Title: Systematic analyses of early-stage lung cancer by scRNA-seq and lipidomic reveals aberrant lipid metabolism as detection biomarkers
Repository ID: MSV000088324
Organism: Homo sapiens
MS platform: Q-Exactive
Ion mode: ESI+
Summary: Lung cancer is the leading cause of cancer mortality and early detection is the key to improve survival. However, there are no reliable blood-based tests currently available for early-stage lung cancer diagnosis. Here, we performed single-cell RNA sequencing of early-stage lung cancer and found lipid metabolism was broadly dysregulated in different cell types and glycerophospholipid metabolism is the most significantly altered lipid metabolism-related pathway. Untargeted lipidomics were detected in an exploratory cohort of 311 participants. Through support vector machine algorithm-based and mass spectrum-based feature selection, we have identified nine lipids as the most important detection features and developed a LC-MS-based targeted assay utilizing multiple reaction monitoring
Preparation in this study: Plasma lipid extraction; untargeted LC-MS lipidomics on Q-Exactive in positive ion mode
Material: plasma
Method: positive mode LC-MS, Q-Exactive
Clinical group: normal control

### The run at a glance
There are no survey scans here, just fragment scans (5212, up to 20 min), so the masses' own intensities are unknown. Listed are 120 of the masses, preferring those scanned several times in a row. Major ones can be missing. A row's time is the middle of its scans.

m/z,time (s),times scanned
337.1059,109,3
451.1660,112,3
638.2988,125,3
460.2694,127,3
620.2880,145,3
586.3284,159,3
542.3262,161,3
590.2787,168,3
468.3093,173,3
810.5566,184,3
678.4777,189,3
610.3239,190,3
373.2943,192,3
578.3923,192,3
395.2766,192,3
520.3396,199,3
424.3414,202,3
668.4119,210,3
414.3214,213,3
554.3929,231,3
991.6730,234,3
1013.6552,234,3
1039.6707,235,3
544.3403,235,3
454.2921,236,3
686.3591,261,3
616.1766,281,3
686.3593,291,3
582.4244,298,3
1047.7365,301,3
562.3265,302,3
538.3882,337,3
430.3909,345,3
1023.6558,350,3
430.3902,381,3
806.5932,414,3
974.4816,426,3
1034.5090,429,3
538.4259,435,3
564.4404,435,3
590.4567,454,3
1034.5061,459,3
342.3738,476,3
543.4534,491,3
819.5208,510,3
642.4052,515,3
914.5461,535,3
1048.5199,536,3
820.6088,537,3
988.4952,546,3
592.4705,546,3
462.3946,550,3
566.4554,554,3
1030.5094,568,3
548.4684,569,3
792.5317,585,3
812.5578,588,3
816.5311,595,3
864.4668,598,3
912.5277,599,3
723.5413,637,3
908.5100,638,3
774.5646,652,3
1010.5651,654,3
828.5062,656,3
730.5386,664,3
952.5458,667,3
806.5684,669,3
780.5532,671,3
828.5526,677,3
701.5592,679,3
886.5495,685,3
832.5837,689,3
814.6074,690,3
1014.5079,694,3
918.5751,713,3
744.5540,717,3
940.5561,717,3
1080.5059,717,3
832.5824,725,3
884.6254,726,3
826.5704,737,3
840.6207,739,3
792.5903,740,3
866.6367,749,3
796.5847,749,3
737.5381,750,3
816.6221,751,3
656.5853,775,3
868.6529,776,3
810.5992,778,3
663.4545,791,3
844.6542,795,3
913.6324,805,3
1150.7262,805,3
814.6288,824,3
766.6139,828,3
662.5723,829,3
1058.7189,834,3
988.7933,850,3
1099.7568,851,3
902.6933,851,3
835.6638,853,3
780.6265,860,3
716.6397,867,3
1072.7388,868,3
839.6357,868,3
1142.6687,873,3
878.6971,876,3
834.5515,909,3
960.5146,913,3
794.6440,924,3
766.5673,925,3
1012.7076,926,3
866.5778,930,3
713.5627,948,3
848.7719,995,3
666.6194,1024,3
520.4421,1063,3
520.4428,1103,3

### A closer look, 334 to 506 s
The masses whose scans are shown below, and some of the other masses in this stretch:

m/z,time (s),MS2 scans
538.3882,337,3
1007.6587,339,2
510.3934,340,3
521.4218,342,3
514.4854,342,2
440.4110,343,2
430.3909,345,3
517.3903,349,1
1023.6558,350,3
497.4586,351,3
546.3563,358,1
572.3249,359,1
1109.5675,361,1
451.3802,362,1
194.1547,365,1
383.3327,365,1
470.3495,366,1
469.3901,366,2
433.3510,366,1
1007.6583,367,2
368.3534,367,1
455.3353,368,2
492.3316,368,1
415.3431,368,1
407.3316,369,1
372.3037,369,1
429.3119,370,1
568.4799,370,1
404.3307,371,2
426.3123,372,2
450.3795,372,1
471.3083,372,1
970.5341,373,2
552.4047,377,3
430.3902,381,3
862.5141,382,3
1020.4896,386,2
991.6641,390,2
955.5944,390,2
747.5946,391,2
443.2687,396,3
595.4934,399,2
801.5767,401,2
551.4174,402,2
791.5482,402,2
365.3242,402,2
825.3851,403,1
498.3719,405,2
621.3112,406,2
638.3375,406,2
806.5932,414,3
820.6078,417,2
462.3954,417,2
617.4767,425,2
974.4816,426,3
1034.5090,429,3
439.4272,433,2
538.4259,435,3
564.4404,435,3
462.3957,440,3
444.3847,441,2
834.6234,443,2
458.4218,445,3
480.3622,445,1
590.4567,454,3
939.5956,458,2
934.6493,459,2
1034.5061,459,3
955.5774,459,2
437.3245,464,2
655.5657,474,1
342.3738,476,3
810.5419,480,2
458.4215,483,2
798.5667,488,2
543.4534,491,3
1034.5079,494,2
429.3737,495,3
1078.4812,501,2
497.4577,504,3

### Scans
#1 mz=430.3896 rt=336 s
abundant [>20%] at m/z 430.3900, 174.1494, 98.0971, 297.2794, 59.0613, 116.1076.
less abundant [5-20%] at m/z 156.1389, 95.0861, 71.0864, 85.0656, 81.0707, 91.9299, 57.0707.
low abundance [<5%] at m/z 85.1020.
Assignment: C25H52NO4+; most likely C25H51NO4 as [M+H]+. No structure assigned. Likely class: Fatty Acyls.
Peak assignments: 430.3900 C25H52NO4+ precursor | 297.2794 C19H37O2+ | 174.1494 C9H20NO2+ | 156.1389 C9H18NO+ | 116.1076 C6H14NO+ | 98.0971 C6H12N+ | 95.0861 C7H11+ | 85.1020 C6H13+ | 85.0656 C5H9O+ | 81.0707 C6H9+ | 71.0864 C5H11+ | 57.0707 C4H9+
Candidates for C25H51NO4 [M+H]+, with the chance of each: CCCCCCCCCCCCCCCC(=O)OC(C)CN(CC(C)O)CC(C)O (in silico): 19% | something else: 81%

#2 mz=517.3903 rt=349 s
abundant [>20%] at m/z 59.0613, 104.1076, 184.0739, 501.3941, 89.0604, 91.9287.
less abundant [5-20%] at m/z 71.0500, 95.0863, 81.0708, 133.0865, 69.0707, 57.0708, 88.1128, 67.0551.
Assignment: Fragments with one fitting formula: 104.1076 C5H14NO+, 95.0863 C7H11+, 89.0604 C4H9O2+, 88.1128 C5H14N+, 81.0708 C6H9+, 69.0707 C5H9+, 67.0551 C5H7+, 59.0613 C2H7N2+, 57.0708 C4H9+. Often a marker: 104.1076 (choline), 89.0604 (polyethylene glycol unit); isomers are possible.

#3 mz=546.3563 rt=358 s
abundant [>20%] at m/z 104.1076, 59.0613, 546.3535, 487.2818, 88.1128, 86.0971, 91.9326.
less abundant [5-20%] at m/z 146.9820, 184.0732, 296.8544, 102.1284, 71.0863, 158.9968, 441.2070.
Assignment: Probably LPC 18:0, C26H54NO7P, as [M+Na]+.
Peak assignments: 546.3535 C26H54NNaO7P+ precursor | 487.2818 C23H45NaO7P+ loss of C3H9N | 146.9820 C2H5NaO4P+ | 104.1076 C5H14NO+ | 102.1284 C6H16N+ | 88.1128 C5H14N+ | 86.0971 C5H12N+ | 71.0863 C5H11+

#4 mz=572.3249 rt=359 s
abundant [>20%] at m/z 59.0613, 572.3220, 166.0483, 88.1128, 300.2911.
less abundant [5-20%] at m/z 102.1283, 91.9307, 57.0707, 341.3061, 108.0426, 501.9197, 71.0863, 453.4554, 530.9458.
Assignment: Fragments with one fitting formula: 102.1283 C6H16N+, 88.1128 C5H14N+, 71.0863 C5H11+, 59.0613 C2H7N2+, 57.0707 C4H9+.

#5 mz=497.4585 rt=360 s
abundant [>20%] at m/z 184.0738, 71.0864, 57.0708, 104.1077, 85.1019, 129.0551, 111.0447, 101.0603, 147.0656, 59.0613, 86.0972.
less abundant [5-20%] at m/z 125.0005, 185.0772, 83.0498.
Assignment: Fragments with one fitting formula: 104.1077 C5H14NO+, 86.0972 C5H12N+, 85.1019 C6H13+, 71.0864 C5H11+, 59.0613 C2H7N2+, 57.0708 C4H9+. Often a marker: 104.1077 (choline); isomers are possible.

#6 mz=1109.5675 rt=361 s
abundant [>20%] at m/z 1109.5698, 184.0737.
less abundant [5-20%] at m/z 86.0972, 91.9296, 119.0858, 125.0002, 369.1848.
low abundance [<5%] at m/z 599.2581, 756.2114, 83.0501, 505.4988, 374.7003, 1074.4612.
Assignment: Fragments with one fitting formula: 119.0858 C9H11+, 86.0972 C5H12N+.

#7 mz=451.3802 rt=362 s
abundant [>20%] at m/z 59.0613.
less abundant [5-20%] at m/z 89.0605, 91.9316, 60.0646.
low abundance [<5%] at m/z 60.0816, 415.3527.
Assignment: Tentative composition C24H52NO6+. The selected precursor is its M+1 isotope peak.

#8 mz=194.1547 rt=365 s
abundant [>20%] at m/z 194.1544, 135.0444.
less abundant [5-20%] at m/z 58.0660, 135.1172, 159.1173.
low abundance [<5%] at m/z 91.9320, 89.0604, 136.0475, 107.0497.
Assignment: C12H20NO+; most likely C12H19NO as [M+H]+. No structure assigned.

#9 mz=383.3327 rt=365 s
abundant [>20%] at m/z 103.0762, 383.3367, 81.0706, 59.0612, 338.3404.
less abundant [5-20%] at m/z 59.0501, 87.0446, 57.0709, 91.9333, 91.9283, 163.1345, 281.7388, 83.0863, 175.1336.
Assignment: Fragments with one fitting formula: 163.1345 C8H19O3+, 87.0446 C4H7O2+, 83.0863 C6H11+, 81.0706 C6H9+, 59.0612 C2H7N2+, 59.0501 C3H7O+, 57.0709 C4H9+.

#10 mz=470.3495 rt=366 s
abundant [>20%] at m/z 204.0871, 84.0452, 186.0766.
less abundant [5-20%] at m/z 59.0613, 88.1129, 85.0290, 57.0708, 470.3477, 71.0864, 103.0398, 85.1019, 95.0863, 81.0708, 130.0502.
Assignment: [M+H]+ of C26H47NO6; probably CCCCCCCCCCCCCCCCCC(=O)OCC(O)COC(=O)C1CCC(=O)N1 or a near isomer.
Peak assignments: 470.3477 C26H48NO6+ precursor | 204.0871 C8H14NO5+ | 186.0766 C8H12NO4+ | 130.0502 C5H8NO3+ | 103.0398 C4H7O3+ | 95.0863 C7H11+ | 88.1129 C5H14N+ | 85.1019 C6H13+ | 85.0290 C4H5O2+ | 84.0452 C4H6NO+ | 81.0708 C6H9+ | 71.0864 C5H11+ | 57.0708 C4H9+

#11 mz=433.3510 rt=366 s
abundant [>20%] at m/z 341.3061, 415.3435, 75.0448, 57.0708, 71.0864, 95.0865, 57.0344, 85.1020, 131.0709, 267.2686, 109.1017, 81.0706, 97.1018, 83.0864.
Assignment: [M+H]+ of C24H48O6; a weak lead is 3-(2,3-Dihydroxypropoxy)-2-hydroxypropyl stearate, CCCCCCCCCCCCCCCCCC(=O)OCC(O)COCC(O)CO or something close to it. Likely class: Glycerolipids.
Peak assignments: 415.3435 C24H47O5+ loss of H2O | 341.3061 C21H41O3+ loss of C3H8O3 | 267.2686 C18H35O+ | 131.0709 C6H11O3+ | 109.1017 C8H13+ | 97.1018 C7H13+ | 95.0865 C7H11+ | 85.1020 C6H13+ | 83.0864 C6H11+ | 81.0706 C6H9+ | 75.0448 C3H7O2+ | 71.0864 C5H11+ | 57.0708 C4H9+ | 57.0344 C3H5O+

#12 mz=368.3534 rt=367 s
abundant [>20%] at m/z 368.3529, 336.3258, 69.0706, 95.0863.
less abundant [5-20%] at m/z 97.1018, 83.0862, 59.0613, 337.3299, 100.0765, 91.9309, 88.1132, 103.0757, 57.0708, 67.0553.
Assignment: C23H46NO2+; most likely C23H45NO2 as [M+H]+. No structure assigned. A better scan would help confirm this.
Peak assignments: 368.3529 C23H46NO2+ precursor | 336.3258 C22H42NO+ loss of CH4O | 103.0757 C5H11O2+ | 100.0765 C5H10NO+ | 97.1018 C7H13+ | 95.0863 C7H11+ | 88.1132 C5H14N+ | 83.0862 C6H11+ | 69.0706 C5H9+ | 67.0553 C5H7+ | 57.0708 C4H9+

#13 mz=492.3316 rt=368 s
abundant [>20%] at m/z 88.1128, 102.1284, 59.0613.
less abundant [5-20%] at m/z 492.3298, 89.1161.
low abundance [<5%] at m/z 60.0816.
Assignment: Comes out with scan 10, and together they fit one molecule, C26H47NO6, as [M+H]+ there and [M+Na]+ here. [M+Na]+ of C26H47NO6; a weak lead is CCCCCCCCCCCCCCCCCC(=O)OCC(O)COC(=O)C1CCC(=O)N1 or something close to it. This ion alone may not settle the call.
Peak assignments: 492.3298 C26H47NNaO6+ precursor | 102.1284 C6H16N+ | 88.1128 C5H14N+ | 60.0816 C3H10N+

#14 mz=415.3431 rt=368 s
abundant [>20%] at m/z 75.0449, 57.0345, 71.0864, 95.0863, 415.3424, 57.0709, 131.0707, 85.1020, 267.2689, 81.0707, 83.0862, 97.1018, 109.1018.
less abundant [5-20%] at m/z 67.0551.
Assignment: Elutes with scan 11, and together they fit one molecule, C24H48O6, as [M+H]+ there and [M+H-H2O]+ here. That would make the ion C24H47O5+.
Peak assignments: 415.3424 C24H47O5+ precursor | 267.2689 C18H35O+ | 131.0707 C6H11O3+ | 109.1018 C8H13+ | 97.1018 C7H13+ | 95.0863 C7H11+ | 85.1020 C6H13+ | 83.0862 C6H11+ | 81.0707 C6H9+ | 75.0449 C3H7O2+ | 71.0864 C5H11+ | 67.0551 C5H7+ | 57.0709 C4H9+ | 57.0345 C3H5O+
Candidates for C24H48O6 [M+H-H2O]+, with the chance of each: 3-(2,3-Dihydroxypropoxy)-2-hydroxypropyl stearate, CCCCCCCCCCCCCCCCCC(=O)OCC(O)COCC(O)CO: 11% | [2-(2,3-dihydroxypropoxy)-3-hydroxypropyl] octadecanoate, CCCCCCCCCCCCCCCCCC(=O)OCC(CO)OCC(O)CO: 3% | something else: 86%

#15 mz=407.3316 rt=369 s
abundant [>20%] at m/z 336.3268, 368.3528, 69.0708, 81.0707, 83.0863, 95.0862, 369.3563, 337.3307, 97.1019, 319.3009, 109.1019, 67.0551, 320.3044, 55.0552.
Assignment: Fragments with one fitting formula: 109.1019 C8H13+, 97.1019 C7H13+, 95.0862 C7H11+, 83.0863 C6H11+, 81.0707 C6H9+, 69.0708 C5H9+, 67.0551 C5H7+, 55.0552 C4H7+.

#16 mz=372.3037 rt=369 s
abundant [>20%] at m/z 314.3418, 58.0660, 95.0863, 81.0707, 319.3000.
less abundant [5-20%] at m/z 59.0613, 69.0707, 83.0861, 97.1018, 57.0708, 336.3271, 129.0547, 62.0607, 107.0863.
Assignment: Fragments with one fitting formula: 107.0863 C8H11+, 97.1018 C7H13+, 95.0863 C7H11+, 83.0861 C6H11+, 81.0707 C6H9+, 69.0707 C5H9+, 62.0607 C2H8NO+, 59.0613 C2H7N2+, 58.0660 C3H8N+, 57.0708 C4H9+.

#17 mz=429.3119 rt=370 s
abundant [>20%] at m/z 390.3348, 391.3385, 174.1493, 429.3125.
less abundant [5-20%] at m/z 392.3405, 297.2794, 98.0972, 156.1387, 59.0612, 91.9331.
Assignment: Fragments with one fitting formula: 98.0972 C6H12N+, 59.0612 C2H7N2+.

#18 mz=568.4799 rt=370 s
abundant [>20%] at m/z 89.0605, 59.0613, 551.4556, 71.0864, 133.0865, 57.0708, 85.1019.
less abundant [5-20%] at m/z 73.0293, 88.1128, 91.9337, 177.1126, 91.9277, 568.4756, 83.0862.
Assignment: [M+NH4]+ of C30H62O8; a weak lead is CCCCCCCCCCCCCCCCOCCOCCOCCOCCOCCOCCOCCO or something close to it.
Peak assignments: 568.4756 C30H66NO8+ precursor | 551.4556 C30H63O8+ loss of NH3 | 85.1019 C6H13+ | 83.0862 C6H11+ | 73.0293 C3H5O2+ | 71.0864 C5H11+ | 57.0708 C4H9+

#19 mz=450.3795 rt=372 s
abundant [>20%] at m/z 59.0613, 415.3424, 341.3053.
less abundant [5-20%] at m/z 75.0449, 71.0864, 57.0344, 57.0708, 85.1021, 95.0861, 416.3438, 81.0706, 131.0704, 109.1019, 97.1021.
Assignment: Tentative composition C24H52NO6+. Much of the strong signal is not assigned to this ion.

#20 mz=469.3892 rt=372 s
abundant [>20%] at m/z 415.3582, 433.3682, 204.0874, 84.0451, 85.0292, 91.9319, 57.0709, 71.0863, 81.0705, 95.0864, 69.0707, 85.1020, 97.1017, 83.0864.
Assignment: Tentative composition C28H53O5+. A better scan would help confirm this.
Peak assignments: 433.3682 C28H49O3+ loss of 2 H2O | 415.3582 C28H47O2+ loss of 3 H2O | 97.1017 C7H13+ | 95.0864 C7H11+ | 85.1020 C6H13+ | 85.0292 C4H5O2+ | 83.0864 C6H11+ | 81.0705 C6H9+ | 71.0863 C5H11+ | 69.0707 C5H9+ | 57.0709 C4H9+

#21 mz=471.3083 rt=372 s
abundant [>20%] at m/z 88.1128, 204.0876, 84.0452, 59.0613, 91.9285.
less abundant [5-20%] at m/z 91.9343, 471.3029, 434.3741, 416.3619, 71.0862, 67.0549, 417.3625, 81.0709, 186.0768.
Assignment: Tentative composition C24H48KO6+. This ion alone may not settle the call. Much of the strong signal is not assigned to this ion.

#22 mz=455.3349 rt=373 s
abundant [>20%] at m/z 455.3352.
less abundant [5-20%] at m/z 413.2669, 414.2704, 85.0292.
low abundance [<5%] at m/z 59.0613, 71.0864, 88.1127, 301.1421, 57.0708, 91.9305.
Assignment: Appears at about the same time as scan 11, and the two masses fit one molecule, C24H48O6, as [M+H]+ there and [M+Na]+ here. That would make the ion C24H48NaO6+.

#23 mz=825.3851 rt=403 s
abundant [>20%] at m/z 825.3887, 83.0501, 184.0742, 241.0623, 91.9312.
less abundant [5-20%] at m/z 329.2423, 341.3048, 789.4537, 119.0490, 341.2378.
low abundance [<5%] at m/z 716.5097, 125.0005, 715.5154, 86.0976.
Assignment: Fragments with one fitting formula: 86.0976 C5H12N+.

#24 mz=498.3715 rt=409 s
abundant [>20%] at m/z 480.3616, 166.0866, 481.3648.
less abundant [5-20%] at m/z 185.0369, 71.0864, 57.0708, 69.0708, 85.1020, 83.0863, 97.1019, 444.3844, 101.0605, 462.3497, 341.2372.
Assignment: Candidate ion formulas, none certain: C28H53NO4P+, score 0.63; C30H48N3O3+, score 0.22. Top candidate: [M+H]+ of C28H52NO4P. If C28H53NO4P+: assigned ions: 480.3616 C28H51NO3P+, 185.0369 C8H10O3P+, 97.1019 C7H13+, 85.1020 C6H13+, 83.0863 C6H11+, 71.0864 C5H11+, 69.0708 C5H9+, 57.0708 C4H9+. Losses from the precursor: H2O to 480.3616.

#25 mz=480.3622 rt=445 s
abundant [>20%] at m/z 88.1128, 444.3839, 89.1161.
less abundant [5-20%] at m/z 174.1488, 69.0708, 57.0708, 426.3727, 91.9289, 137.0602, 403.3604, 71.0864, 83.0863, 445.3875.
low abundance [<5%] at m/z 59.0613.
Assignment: Fragments with one fitting formula: 88.1128 C5H14N+, 83.0863 C6H11+, 71.0864 C5H11+, 69.0708 C5H9+, 57.0708 C4H9+.

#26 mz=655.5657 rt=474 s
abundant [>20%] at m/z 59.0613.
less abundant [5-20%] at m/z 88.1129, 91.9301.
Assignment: Fragments with one fitting formula: 88.1129 C5H14N+, 59.0613 C2H7N2+.

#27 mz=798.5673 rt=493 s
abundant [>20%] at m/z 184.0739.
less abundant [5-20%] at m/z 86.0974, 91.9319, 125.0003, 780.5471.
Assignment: Probably PC 36:4;O, C44H80NO9P, as [M+H]+. A better scan would help confirm this.
Peak assignments: 125.0003 C2H6O4P+ | 86.0974 C5H12N+

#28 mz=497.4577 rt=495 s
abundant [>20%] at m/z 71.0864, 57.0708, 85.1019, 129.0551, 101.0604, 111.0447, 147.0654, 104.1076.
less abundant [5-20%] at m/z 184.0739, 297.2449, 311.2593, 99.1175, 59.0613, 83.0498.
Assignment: Fragments with one fitting formula: 104.1076 C5H14NO+, 99.1175 C7H15+, 85.1019 C6H13+, 71.0864 C5H11+, 59.0613 C2H7N2+, 57.0708 C4H9+. Often a marker: 104.1076 (choline); isomers are possible.

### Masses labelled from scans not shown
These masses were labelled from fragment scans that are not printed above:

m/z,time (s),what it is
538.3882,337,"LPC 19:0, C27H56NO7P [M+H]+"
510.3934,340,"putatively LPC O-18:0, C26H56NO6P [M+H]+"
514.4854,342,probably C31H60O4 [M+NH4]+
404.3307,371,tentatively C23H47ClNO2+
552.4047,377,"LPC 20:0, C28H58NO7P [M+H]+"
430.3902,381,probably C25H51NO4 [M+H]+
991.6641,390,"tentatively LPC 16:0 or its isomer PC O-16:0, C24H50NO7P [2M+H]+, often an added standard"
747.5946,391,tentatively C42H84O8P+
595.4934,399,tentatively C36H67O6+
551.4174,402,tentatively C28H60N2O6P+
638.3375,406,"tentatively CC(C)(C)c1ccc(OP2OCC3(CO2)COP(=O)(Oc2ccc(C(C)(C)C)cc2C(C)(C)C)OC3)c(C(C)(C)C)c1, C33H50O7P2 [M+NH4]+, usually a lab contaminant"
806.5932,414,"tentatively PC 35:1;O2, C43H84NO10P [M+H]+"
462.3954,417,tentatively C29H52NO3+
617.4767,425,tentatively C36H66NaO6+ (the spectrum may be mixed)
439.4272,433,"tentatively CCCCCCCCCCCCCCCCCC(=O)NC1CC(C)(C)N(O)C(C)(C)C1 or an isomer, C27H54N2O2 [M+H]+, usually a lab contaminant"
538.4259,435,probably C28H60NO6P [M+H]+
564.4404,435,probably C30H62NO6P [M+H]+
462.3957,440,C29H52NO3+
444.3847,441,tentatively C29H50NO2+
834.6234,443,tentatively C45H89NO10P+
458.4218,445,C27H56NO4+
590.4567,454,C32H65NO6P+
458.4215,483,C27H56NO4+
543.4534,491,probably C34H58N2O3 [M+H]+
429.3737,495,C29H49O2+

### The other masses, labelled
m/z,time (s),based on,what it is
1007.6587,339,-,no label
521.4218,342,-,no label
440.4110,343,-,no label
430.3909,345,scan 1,probably C25H51NO4 [M+H]+
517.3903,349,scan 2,no label
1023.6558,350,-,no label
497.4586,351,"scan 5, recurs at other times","no label (perhaps background, or a peak's tail)"
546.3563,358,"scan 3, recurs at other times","likely LPC 18:0, C26H54NO7P [M+Na]+ (perhaps background, or a peak's tail)"
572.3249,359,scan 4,no label
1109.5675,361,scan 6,no label
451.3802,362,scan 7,perhaps an isotope peak of C24H52NO6+
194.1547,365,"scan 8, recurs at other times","probably C12H19NO [M+H]+ (perhaps background, or a peak's tail)"
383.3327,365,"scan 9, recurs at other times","no label (perhaps background, or a peak's tail)"
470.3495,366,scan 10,"likely CCCCCCCCCCCCCCCCCC(=O)OCC(O)COC(=O)C1CCC(=O)N1 or an isomer, C26H47NO6 [M+H]+"
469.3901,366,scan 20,tentatively C28H53O5+
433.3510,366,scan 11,"tentatively 3-(2,3-Dihydroxypropoxy)-2-hydroxypropyl stearate or an isomer, C24H48O6 [M+H]+, usually a lab contaminant"
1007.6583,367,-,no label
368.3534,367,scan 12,probably C23H45NO2 [M+H]+
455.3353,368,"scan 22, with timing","probably [M+Na]+ of the molecule that gives 433.3510 (C24H48O6), usually a lab contaminant"
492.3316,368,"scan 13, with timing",probably [M+Na]+ of the molecule that gives 470.3495 (C26H47NO6)
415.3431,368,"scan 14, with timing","probably [M+H-H2O]+ of the molecule that gives 433.3510 (C24H48O6), usually a lab contaminant"
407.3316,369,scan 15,no label
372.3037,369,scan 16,no label
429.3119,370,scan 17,no label
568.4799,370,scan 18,"tentatively CCCCCCCCCCCCCCCCOCCOCCOCCOCCOCCOCCOCCO or an isomer, C30H62O8 [M+NH4]+, usually a lab contaminant"
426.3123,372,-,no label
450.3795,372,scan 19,tentatively C24H52NO6+ (the spectrum may be mixed)
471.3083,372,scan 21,tentatively C24H48KO6+ (the spectrum may be mixed)
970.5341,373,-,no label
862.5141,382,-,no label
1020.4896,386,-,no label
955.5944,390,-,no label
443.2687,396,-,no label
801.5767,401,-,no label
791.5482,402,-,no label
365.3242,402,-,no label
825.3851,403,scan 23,no label
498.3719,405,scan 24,no label
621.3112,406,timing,"probably [M+H]+ of the molecule that gives 638.3375 (C33H50O7P2), usually a lab contaminant"
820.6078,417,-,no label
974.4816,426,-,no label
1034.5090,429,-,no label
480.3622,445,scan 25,no label
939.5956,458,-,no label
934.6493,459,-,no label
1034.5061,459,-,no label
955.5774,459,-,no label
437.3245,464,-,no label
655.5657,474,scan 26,no label
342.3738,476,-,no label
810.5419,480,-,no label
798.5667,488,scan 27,"likely PC 36:4;O, C44H80NO9P [M+H]+"
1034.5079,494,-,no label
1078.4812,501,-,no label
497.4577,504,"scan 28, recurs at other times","no label (perhaps background, or a peak's tail)"

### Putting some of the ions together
- At 366 s, 2 masses probably come from one molecule, likely CCCCCCCCCCCCCCCCCC(=O)OCC(O)COC(=O)C1CCC(=O)N1 or an isomer (C26H47NO6): 470.3495 [M+H]+ and 492.3316 [M+Na]+.
- At 366 s, 3 masses probably come from one molecule, tentatively 3-(2,3-Dihydroxypropoxy)-2-hydroxypropyl stearate or an isomer (C24H48O6), usually a lab contaminant: 433.3510 [M+H]+, 455.3353 [M+Na]+ and 415.3431 [M+H-H2O]+.
- At 406 s, 2 masses probably come from one molecule, tentatively CC(C)(C)c1ccc(OP2OCC3(CO2)COP(=O)(Oc2ccc(C(C)(C)C)cc2C(C)(C)C)OC3)c(C(C)(C)C)c1 (C33H50O7P2), usually a lab contaminant: 638.3375 [M+NH4]+ and 621.3112 [M+H]+.